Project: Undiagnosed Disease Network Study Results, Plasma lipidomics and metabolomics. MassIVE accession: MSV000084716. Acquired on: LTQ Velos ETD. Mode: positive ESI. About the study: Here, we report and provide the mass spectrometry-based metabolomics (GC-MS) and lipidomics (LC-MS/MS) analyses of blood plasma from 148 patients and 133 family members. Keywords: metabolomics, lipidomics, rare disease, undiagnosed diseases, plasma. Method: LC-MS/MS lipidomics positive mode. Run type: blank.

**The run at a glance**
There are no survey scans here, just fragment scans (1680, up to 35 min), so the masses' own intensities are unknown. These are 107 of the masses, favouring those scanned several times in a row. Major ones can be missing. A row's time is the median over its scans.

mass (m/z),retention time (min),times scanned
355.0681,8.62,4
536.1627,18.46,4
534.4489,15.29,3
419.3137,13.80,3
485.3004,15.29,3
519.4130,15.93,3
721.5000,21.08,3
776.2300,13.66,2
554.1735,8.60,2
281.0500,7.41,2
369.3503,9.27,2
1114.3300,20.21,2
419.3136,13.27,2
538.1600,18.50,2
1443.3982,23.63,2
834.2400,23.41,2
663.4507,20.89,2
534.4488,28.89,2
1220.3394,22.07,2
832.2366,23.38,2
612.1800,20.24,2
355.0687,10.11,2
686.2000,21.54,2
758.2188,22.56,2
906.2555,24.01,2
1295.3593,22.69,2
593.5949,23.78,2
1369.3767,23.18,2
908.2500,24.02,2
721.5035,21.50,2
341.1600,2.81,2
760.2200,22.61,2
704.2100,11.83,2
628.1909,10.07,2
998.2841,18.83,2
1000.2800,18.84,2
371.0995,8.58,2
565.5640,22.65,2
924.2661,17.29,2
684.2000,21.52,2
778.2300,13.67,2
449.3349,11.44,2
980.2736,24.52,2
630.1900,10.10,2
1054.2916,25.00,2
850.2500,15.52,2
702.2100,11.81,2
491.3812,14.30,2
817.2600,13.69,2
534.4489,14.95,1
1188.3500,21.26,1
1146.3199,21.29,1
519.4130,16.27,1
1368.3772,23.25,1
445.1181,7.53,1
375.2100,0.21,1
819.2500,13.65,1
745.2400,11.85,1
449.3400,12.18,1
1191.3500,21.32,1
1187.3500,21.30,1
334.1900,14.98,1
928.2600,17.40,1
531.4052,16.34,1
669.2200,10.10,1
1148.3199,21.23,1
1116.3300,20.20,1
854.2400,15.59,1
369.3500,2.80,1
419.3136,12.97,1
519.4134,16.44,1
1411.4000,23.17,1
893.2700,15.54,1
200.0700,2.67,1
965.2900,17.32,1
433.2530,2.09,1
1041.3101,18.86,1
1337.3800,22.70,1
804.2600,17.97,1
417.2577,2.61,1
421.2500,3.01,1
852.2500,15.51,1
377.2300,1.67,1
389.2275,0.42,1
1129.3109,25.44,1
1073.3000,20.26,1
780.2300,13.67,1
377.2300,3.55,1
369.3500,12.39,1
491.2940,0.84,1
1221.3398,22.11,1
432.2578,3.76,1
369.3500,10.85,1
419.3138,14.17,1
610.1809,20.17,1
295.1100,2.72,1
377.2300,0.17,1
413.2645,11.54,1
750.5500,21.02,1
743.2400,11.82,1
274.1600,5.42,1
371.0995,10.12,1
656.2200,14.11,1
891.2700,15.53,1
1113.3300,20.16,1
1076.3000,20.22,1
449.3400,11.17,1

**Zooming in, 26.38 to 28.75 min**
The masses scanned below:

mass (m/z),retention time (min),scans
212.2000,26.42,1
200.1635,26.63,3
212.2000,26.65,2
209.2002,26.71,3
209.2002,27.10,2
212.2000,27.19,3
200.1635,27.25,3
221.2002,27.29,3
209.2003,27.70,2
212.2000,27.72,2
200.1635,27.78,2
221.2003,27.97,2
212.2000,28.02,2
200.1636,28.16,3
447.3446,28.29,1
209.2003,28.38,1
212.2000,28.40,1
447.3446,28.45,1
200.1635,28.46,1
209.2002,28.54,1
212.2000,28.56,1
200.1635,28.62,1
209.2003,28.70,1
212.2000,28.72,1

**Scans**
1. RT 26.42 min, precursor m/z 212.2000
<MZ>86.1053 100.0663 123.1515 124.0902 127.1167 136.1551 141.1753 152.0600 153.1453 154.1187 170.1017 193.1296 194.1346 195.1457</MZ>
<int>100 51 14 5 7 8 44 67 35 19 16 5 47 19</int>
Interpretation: Tentative composition C13H26NO+. Much of the strong signal is not assigned to this ion.

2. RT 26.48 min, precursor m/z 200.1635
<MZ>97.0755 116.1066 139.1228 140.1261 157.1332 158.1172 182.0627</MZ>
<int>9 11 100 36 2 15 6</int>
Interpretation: Tentative composition C11H22NO2+. The call may need more than this one scan.

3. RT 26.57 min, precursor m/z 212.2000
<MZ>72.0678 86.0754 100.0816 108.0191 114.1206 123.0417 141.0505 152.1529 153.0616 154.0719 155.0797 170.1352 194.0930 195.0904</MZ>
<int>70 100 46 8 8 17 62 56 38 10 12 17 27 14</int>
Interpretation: Tentative composition C13H26NO+. Much of the strong signal is not assigned to this ion.

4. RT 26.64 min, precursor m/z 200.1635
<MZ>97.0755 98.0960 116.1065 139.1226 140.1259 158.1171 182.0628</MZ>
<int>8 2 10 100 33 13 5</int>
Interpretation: Tentative composition C11H22NO2+. The call may need more than this one scan.

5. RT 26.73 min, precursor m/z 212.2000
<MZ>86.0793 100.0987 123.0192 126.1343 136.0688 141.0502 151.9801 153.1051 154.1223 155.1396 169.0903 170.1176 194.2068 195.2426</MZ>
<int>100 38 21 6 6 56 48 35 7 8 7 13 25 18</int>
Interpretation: Tentative composition C13H26NO+. Much of the strong signal is not assigned to this ion.

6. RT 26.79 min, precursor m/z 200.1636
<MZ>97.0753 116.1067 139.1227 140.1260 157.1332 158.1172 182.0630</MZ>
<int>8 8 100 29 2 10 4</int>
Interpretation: Tentative composition C11H22NO2+. The call may need more than this one scan.

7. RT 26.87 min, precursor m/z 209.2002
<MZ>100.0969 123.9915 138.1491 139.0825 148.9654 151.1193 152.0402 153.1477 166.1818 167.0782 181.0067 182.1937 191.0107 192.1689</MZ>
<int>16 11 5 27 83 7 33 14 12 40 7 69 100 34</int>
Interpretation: Tentative composition C13H25N2+. A better scan would help confirm this. Much of the strong signal is not assigned to this ion.

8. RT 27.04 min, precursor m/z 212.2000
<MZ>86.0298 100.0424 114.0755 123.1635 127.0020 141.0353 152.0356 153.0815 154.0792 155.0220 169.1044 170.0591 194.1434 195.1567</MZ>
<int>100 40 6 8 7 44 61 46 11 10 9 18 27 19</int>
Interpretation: Tentative composition C13H26NO+. Much of the strong signal is not assigned to this ion.

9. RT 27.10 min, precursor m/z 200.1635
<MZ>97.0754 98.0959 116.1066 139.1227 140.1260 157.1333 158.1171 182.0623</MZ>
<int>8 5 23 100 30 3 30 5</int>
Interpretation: Tentative composition C11H22NO2+. The call may need more than this one scan.

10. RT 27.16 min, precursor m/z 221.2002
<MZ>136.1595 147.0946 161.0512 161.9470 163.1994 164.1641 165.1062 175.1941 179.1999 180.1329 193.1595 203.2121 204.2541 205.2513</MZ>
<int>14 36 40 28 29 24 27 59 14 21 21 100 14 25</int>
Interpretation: Mass differences fit CH2O2 to 175.1941.

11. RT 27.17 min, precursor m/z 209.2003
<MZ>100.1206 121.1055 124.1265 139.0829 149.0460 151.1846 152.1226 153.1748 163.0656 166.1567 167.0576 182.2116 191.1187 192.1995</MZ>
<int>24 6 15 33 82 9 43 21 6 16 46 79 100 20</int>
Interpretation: Tentative composition C13H25N2+. A better scan would help confirm this. Much of the strong signal is not assigned to this ion.

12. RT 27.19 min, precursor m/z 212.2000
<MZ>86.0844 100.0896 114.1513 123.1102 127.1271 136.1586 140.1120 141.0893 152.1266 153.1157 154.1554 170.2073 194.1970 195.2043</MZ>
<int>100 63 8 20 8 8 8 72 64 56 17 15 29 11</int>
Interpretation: Tentative composition C13H26NO+. Much of the strong signal is not assigned to this ion.

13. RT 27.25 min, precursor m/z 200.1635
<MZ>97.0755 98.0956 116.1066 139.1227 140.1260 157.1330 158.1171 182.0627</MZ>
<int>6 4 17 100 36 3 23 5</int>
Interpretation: Tentative composition C11H22NO2+. The call may need more than this one scan.

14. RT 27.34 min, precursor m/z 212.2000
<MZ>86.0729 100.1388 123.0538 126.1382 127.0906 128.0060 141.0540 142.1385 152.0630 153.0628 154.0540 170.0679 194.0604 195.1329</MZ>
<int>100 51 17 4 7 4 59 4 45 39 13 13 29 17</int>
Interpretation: Tentative composition C13H26NO+. Much of the strong signal is not assigned to this ion.

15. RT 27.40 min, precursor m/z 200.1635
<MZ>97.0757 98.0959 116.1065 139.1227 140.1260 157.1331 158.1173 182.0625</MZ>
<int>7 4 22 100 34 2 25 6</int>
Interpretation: Tentative composition C11H22NO2+. The call may need more than this one scan.

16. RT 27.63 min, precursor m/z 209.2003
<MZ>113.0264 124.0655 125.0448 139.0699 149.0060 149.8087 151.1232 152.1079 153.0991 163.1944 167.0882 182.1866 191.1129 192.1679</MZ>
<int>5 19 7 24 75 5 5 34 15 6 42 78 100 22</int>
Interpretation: Low-mass fragments fit 151.1232 C9H15N2+.

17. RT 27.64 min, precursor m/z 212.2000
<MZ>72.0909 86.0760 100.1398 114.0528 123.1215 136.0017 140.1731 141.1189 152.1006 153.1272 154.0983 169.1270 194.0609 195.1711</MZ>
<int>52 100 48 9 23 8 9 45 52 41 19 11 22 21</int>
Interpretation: Tentative composition C13H26NO+. Much of the strong signal is not assigned to this ion.

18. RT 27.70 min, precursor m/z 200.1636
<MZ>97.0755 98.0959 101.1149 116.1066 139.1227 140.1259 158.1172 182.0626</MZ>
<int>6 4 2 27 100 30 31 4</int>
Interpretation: Tentative composition C11H22NO2+. The call may need more than this one scan.

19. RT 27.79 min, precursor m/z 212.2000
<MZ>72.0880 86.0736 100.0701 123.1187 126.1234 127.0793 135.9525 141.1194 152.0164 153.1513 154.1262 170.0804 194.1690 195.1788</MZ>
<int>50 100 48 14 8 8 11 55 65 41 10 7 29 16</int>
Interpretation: Tentative composition C13H26NO+. Much of the strong signal is not assigned to this ion.

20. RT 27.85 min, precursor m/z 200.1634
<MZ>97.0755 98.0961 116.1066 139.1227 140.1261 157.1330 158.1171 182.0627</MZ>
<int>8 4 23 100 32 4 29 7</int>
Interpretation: Tentative composition C11H22NO2+. The call may need more than this one scan.

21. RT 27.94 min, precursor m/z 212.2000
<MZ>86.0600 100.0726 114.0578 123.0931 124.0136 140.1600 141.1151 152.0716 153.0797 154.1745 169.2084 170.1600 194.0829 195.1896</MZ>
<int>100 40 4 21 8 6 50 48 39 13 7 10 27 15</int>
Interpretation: Ion C13H26NO+, likely [M+H]+ of C13H25NO; structure open. Much of the strong signal is not assigned to this ion.

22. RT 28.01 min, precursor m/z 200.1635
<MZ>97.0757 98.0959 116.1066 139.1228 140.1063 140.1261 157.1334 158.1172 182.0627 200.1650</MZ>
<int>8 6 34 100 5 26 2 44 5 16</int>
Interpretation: Tentative composition C11H22NO2+. The call may need more than this one scan.

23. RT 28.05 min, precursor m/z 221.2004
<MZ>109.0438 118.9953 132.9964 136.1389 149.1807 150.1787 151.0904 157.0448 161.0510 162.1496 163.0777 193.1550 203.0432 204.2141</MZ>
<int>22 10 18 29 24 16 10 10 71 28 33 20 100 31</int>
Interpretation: Low-mass fragments fit 162.1496 C8H20NO2+.

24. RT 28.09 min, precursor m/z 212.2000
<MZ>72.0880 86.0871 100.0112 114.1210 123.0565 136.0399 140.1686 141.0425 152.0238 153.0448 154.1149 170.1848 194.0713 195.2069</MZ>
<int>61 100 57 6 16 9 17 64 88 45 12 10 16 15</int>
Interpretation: Tentative composition C13H26NO+. A better scan would help confirm this. Much of the strong signal is not assigned to this ion.

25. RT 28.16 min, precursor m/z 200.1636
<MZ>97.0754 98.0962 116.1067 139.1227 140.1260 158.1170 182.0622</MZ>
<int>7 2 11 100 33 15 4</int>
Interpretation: Tentative composition C11H22NO2+. The call may need more than this one scan.

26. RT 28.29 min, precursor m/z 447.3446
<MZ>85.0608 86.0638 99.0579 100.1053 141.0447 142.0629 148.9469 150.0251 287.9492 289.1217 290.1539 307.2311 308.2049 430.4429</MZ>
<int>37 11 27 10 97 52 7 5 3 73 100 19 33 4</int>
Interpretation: Tentative composition C28H47O4+. A better scan would help confirm this. Much of the strong signal is not assigned to this ion.

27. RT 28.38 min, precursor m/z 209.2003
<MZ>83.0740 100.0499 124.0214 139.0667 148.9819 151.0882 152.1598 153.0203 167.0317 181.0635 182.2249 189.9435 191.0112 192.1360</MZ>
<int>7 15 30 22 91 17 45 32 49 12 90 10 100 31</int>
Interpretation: Reads as siloxane background ion. A better scan would help confirm this. (p = 0.84)

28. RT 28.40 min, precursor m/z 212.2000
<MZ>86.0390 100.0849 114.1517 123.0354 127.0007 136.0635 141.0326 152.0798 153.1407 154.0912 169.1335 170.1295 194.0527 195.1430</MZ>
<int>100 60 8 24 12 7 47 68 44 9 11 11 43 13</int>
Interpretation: Tentative composition C13H26NO+. Much of the strong signal is not assigned to this ion.

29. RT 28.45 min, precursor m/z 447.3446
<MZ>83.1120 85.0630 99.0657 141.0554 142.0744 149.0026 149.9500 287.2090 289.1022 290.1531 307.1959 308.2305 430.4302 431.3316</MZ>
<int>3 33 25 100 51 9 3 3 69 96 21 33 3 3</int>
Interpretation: Tentative composition C28H47O4+. A better scan would help confirm this.

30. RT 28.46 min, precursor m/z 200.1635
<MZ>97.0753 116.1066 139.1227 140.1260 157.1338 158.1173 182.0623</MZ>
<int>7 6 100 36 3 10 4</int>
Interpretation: Tentative composition C11H22NO2+. The call may need more than this one scan.

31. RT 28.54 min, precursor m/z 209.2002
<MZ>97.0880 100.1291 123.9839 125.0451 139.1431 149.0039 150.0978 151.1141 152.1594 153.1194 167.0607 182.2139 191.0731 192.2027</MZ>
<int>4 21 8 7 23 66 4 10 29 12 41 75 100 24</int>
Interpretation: Reads as siloxane background ion. A better scan would help confirm this. (p = 0.92)

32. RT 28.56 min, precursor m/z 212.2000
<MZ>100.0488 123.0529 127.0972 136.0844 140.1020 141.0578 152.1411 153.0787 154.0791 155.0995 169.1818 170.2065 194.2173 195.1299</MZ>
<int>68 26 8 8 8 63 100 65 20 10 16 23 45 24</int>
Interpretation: Tentative composition C13H26NO+. Much of the strong signal is not assigned to this ion.

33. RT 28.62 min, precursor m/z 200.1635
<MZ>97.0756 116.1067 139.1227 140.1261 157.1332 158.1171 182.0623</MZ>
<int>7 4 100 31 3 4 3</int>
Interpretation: Tentative composition C11H22NO2+. The call may need more than this one scan.

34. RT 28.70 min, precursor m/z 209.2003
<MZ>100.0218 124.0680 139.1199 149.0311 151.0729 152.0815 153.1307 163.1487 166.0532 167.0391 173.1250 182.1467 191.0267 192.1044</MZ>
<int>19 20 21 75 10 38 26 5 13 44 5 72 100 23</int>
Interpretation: Reads as siloxane background ion. A better scan would help confirm this. (p = 0.89)

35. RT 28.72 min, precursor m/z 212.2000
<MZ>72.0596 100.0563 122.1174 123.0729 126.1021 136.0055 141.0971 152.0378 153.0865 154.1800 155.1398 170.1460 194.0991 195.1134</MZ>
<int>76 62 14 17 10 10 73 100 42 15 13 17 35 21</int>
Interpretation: Tentative composition C13H26NO+. Much of the strong signal is not assigned to this ion.

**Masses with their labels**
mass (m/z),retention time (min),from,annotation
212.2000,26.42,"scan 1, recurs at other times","tentatively C13H26NO+ (the spectrum may be mixed) (perhaps background, or a peak's tail)"
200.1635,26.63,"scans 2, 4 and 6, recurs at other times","tentatively C11H22NO2+ (perhaps background, or a peak's tail)"
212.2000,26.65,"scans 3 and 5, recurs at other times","tentatively C13H26NO+ (the spectrum may be mixed) (perhaps background, or a peak's tail)"
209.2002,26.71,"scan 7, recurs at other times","tentatively C13H25N2+ (the spectrum may be mixed) (perhaps background, or a peak's tail)"
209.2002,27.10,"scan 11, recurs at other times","tentatively C13H25N2+ (the spectrum may be mixed) (perhaps background, or a peak's tail)"
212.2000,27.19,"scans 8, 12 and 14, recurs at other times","tentatively C13H26NO+ (the spectrum may be mixed) (perhaps background, or a peak's tail)"
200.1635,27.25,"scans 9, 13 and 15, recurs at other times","tentatively C11H22NO2+ (perhaps background, or a peak's tail)"
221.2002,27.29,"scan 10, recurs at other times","unassigned (perhaps background, or a peak's tail)"
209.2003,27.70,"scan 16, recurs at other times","unassigned (perhaps background, or a peak's tail)"
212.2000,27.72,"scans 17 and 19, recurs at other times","tentatively C13H26NO+ (the spectrum may be mixed) (perhaps background, or a peak's tail)"
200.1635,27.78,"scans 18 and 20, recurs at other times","tentatively C11H22NO2+ (perhaps background, or a peak's tail)"
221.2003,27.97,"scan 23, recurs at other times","unassigned (perhaps background, or a peak's tail)"
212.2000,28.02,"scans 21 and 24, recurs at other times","probably C13H25NO [M+H]+ (the spectrum may be mixed) (perhaps background, or a peak's tail)"
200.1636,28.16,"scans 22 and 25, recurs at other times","tentatively C11H22NO2+ (perhaps background, or a peak's tail)"
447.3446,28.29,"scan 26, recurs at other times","tentatively C28H47O4+ (the spectrum may be mixed) (perhaps background, or a peak's tail)"
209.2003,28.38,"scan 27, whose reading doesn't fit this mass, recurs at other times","unassigned (perhaps background, or a peak's tail)"
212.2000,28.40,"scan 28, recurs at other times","tentatively C13H26NO+ (the spectrum may be mixed) (perhaps background, or a peak's tail)"
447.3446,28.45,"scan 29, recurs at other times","tentatively C28H47O4+ (perhaps background, or a peak's tail)"
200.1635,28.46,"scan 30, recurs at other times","tentatively C11H22NO2+ (perhaps background, or a peak's tail)"
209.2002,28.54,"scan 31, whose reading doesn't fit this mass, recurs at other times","unassigned (perhaps background, or a peak's tail)"
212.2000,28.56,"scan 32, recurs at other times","tentatively C13H26NO+ (the spectrum may be mixed) (perhaps background, or a peak's tail)"
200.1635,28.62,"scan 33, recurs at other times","tentatively C11H22NO2+ (perhaps background, or a peak's tail)"
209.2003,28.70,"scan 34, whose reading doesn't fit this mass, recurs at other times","unassigned (perhaps background, or a peak's tail)"
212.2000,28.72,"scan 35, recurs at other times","tentatively C13H26NO+ (the spectrum may be mixed) (perhaps background, or a peak's tail)"